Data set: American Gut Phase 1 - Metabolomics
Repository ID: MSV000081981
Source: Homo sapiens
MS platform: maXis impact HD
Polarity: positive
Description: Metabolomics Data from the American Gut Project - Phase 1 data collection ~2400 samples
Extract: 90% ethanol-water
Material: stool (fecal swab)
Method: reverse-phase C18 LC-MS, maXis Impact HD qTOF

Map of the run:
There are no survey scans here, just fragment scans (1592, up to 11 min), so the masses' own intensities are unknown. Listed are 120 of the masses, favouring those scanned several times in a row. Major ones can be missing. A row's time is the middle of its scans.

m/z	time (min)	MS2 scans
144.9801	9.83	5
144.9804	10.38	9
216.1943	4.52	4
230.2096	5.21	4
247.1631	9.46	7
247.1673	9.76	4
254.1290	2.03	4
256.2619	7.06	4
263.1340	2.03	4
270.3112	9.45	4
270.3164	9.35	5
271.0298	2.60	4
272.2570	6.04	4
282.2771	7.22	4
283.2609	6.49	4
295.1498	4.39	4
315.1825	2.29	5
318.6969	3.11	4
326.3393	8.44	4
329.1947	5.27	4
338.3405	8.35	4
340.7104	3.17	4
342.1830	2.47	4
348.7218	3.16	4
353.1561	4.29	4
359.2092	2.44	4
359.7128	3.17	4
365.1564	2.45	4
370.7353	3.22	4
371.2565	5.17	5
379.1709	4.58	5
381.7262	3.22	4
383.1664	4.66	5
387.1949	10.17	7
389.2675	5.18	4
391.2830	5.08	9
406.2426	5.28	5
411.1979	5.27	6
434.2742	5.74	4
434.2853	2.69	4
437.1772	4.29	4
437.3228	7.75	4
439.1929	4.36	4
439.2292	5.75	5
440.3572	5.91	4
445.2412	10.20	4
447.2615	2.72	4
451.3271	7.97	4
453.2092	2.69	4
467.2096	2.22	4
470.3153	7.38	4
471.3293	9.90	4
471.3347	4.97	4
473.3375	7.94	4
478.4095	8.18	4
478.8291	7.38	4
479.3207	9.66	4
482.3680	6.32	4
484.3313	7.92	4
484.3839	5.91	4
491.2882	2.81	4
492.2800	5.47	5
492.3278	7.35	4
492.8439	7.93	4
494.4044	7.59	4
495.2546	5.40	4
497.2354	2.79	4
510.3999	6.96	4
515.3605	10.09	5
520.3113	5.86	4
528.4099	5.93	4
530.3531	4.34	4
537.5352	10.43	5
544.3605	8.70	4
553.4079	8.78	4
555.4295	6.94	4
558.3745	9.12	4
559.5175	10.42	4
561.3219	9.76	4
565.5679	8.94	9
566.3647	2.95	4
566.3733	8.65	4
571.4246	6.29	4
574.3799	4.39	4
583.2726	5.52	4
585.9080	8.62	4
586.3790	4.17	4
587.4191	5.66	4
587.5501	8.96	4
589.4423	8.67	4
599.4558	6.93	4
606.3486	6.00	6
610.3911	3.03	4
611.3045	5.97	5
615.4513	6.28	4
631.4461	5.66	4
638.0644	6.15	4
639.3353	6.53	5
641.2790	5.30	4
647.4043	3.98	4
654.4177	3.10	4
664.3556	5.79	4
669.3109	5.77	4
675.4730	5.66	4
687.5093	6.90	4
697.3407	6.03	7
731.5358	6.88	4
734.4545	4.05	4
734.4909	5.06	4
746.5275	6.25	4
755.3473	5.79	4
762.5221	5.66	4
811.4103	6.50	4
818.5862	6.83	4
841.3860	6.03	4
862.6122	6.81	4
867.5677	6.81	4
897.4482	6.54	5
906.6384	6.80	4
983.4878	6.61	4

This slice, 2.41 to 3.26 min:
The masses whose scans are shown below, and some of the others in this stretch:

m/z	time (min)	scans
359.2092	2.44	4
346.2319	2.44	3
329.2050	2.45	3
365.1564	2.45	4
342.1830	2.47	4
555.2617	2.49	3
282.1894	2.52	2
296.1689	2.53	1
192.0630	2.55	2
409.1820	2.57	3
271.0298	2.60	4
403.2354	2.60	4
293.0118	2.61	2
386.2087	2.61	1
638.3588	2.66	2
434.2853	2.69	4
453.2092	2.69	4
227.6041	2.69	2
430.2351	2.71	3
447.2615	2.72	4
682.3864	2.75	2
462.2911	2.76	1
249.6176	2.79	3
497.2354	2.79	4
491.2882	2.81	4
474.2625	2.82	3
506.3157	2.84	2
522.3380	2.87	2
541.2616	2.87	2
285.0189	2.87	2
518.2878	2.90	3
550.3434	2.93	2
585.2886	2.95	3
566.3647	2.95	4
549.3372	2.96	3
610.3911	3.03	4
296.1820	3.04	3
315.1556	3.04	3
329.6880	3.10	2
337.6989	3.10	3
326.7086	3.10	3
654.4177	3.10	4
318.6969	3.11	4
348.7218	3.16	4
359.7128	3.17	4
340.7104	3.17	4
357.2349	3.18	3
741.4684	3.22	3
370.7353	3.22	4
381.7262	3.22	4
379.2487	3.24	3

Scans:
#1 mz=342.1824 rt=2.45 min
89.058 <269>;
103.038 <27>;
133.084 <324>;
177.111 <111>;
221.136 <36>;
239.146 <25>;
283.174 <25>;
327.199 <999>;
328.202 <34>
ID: Probably not a sample metabolite as such: magnesium adduct ion, MgC18H28N3S+. Estimated probability 0.64.

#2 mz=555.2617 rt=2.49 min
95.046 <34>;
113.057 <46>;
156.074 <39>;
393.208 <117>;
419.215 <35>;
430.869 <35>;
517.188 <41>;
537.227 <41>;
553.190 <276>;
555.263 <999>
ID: Best ion formula, uncertain: C22H44NaO14+. This ion alone may not settle the call.

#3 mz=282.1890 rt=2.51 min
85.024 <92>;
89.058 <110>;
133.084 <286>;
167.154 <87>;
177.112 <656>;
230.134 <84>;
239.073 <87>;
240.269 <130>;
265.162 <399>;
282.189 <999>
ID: Best ion formula, uncertain: C12H28NO6+. A better scan would help confirm this.

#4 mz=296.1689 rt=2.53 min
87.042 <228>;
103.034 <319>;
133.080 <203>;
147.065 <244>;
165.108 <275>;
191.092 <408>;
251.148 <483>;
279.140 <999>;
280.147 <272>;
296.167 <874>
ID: Neutral losses: CH3NO to 251.148.

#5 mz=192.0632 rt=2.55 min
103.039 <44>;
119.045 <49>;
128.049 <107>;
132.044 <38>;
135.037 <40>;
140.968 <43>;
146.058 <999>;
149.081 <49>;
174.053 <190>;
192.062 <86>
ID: Neutral losses: H2O to 174.053, CH2O2 to 146.058. Ranked ion formulas (unconfirmed): C8H11NNaO3+ 0.11.

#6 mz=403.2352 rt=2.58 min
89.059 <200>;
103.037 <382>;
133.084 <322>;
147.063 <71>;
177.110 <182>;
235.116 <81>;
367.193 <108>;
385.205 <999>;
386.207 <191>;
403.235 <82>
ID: Probably not a sample metabolite as such: magnesium adduct ion, MgC14H36N4O6Na+. Estimated probability 0.73.

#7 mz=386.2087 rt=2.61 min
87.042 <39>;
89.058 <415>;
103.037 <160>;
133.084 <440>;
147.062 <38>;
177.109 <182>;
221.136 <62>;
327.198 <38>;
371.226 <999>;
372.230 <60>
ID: Probably not a sample metabolite as such: magnesium adduct ion, MgC13H34N2O9+. A better scan would help confirm this. Estimated probability 0.69.

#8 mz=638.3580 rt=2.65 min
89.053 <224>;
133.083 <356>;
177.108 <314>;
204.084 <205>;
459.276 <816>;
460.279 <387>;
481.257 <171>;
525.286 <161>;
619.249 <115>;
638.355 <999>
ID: The ion is C26H56NO16+. A better scan would help confirm this.

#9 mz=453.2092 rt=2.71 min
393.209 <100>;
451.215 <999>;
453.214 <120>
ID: Best ion formula, uncertain: C18H38KO10+. This ion alone may not settle the call. Much of the strong signal is not assigned to this ion.

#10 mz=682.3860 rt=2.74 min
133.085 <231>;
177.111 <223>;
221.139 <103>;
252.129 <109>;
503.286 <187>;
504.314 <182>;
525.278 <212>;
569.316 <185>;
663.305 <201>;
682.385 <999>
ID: Best ion formula, uncertain: C28H60NO17+. A better scan would help confirm this.

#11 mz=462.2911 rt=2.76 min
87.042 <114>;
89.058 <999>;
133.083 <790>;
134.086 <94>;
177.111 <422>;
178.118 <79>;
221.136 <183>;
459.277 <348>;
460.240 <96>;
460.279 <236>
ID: The ion is C19H44NO11+. A better scan would help confirm this. Much of the strong signal is not assigned to this ion.

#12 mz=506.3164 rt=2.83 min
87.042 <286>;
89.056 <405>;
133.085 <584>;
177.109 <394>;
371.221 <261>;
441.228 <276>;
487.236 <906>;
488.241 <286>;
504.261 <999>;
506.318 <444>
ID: Best ion formula, uncertain: C21H48NO12+. A better scan would help confirm this. Much of the strong signal is not assigned to this ion.

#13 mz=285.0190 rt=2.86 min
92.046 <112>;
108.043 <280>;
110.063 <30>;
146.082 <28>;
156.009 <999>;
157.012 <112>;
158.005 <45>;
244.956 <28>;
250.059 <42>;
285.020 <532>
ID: [M+H]+ of C10H9ClN4O2S; best candidate, uncertain: Sulfachloropyridazine, Nc1ccc(S(=O)(=O)Nc2ccc(Cl)nn2)cc1. Estimated probability 0.52. Class: Benzene and substituted derivatives. A better scan would help confirm this.
Peak assignments:
  285.020 precursor
  156.009 C4H4N4OS+•
  108.043 C6H6NO+
Possible structures for C10H9ClN4O2S [M+H]+ (probability):
  Sulfachloropyridazine, Nc1ccc(S(=O)(=O)Nc2ccc(Cl)nn2)cc1 (0.52)
  Sulfaclozine, Nc1ccc(S(=O)(=O)Nc2cncc(Cl)n2)cc1 (0.33)
  not listed (0.15)

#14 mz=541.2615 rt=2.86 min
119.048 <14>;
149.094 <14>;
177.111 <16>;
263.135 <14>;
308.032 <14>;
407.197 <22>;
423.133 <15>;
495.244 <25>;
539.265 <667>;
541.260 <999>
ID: Best ion formula, uncertain: C22H46KO12+. This ion alone may not settle the call.

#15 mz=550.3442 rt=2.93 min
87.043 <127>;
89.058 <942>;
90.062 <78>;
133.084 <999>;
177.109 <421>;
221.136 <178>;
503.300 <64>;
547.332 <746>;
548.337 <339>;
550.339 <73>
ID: Best ion formula, uncertain: C23H52NO13+. A better scan would help confirm this. Much of the strong signal is not assigned to this ion.

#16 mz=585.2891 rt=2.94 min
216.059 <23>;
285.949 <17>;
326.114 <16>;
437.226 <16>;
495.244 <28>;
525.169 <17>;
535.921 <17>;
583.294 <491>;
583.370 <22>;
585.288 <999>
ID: Best ion formula, uncertain: C24H50KO13+. A better scan would help confirm this.

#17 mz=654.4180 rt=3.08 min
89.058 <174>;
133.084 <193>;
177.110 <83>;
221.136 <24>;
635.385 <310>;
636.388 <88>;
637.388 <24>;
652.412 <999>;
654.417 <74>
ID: [M+NH4]+ of C28H58O15, probably HO-PEG14-OH, OCCOCCOCCOCCOCCOCCOCCOCCOCCOCCOCCOCCOCCOCCO. The selected precursor is its M+2 isotope peak. Estimated probability 0.74.

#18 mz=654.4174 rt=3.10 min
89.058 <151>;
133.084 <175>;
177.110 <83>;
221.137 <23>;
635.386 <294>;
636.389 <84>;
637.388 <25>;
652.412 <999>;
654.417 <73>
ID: [M+NH4]+ of C28H58O15, probably HO-PEG14-OH, OCCOCCOCCOCCOCCOCCOCCOCCOCCOCCOCCOCCOCCOCCO. The selected precursor is its M+2 isotope peak. Estimated probability 0.72.

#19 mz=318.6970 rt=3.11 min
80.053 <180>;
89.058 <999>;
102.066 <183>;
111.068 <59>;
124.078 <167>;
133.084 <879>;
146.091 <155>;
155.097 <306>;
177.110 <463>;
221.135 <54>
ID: Fragments with one fitting formula: 102.066 C3H8N3O+.

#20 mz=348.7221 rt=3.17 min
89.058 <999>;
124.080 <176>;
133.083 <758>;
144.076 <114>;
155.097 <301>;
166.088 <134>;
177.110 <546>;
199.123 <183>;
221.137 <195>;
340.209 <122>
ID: Fragments with one fitting formula: 144.076 C5H10N3O2+.

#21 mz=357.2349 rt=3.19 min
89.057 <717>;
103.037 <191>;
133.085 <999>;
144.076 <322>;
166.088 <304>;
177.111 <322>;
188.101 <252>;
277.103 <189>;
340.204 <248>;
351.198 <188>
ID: Fragments with one fitting formula: 144.076 C5H10N3O2+.

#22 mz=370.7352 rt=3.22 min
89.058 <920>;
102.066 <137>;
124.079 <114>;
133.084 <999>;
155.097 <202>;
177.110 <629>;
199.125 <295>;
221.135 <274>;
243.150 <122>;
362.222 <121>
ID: No annotation.

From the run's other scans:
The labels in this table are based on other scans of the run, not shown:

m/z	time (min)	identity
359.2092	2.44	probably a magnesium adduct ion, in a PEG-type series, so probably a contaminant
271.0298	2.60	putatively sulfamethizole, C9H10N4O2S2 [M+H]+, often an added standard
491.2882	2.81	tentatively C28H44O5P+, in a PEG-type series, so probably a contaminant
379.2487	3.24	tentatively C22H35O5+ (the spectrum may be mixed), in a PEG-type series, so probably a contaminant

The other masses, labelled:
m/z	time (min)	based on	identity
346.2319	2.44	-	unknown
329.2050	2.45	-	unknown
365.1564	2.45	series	probably an ethoxylated polymer, in a series with steps of C2H4O
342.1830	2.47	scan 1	probably a magnesium adduct ion, in a PEG-type series, so probably a contaminant
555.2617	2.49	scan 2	tentatively C22H44NaO14+
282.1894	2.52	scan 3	tentatively C12H28NO6+
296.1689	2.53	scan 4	unknown
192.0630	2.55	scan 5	unknown
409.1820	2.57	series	probably an ethoxylated polymer, in a series with steps of C2H4O
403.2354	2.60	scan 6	probably a magnesium adduct ion, in a PEG-type series, so probably a contaminant
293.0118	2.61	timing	probably [M+Na]+ of the molecule that gives 271.0298 (putatively sulfamethizole), often an added standard
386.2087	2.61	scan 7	probably a magnesium adduct ion, in a PEG-type series, so probably a contaminant
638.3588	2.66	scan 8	probably C26H56NO16+
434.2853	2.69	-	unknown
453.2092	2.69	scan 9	tentatively C18H38KO10+ (the spectrum may be mixed), in a PEG-type series, so probably a contaminant
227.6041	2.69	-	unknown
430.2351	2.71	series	probably an ethoxylated polymer, in a series with steps of C2H4O
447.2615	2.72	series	probably an ethoxylated polymer, in a series with steps of C2H4O
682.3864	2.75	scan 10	tentatively C28H60NO17+
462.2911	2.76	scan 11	probably C19H44NO11+ (the spectrum may be mixed)
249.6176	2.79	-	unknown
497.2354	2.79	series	probably an ethoxylated polymer, in a series with steps of C2H4O
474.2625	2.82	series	probably an ethoxylated polymer, in a series with steps of C2H4O
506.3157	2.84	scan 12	tentatively C21H48NO12+ (the spectrum may be mixed)
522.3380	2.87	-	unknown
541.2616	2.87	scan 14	tentatively C22H46KO12+, in a PEG-type series, so probably a contaminant
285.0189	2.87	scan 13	tentatively Sulfachloropyridazine, C10H9ClN4O2S [M+H]+, often an added standard
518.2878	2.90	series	probably an ethoxylated polymer, in a series with steps of C2H4O
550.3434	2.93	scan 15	tentatively C23H52NO13+ (the spectrum may be mixed)
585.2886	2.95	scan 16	tentatively C24H50KO13+
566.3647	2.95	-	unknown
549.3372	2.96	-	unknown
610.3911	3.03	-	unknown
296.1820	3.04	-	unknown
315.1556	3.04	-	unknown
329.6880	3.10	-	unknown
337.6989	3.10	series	probably an ethoxylated polymer, in a series with steps of C2H4O
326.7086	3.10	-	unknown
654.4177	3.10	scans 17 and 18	perhaps an isotope peak of C28H62NO15+
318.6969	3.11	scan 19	unknown
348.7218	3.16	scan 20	unknown
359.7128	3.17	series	probably an ethoxylated polymer, in a series with steps of C2H4O
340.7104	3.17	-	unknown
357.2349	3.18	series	probably an ethoxylated polymer, in a series with steps of C2H4O
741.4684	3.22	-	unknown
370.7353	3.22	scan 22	unknown
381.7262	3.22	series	probably an ethoxylated polymer, in a series with steps of C2H4O

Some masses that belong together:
- At 2.60 min, 2 masses probably come from one molecule, putatively sulfamethizole (C9H10N4O2S2), often an added standard: 271.0298 [M+H]+ and 293.0118 [M+Na]+.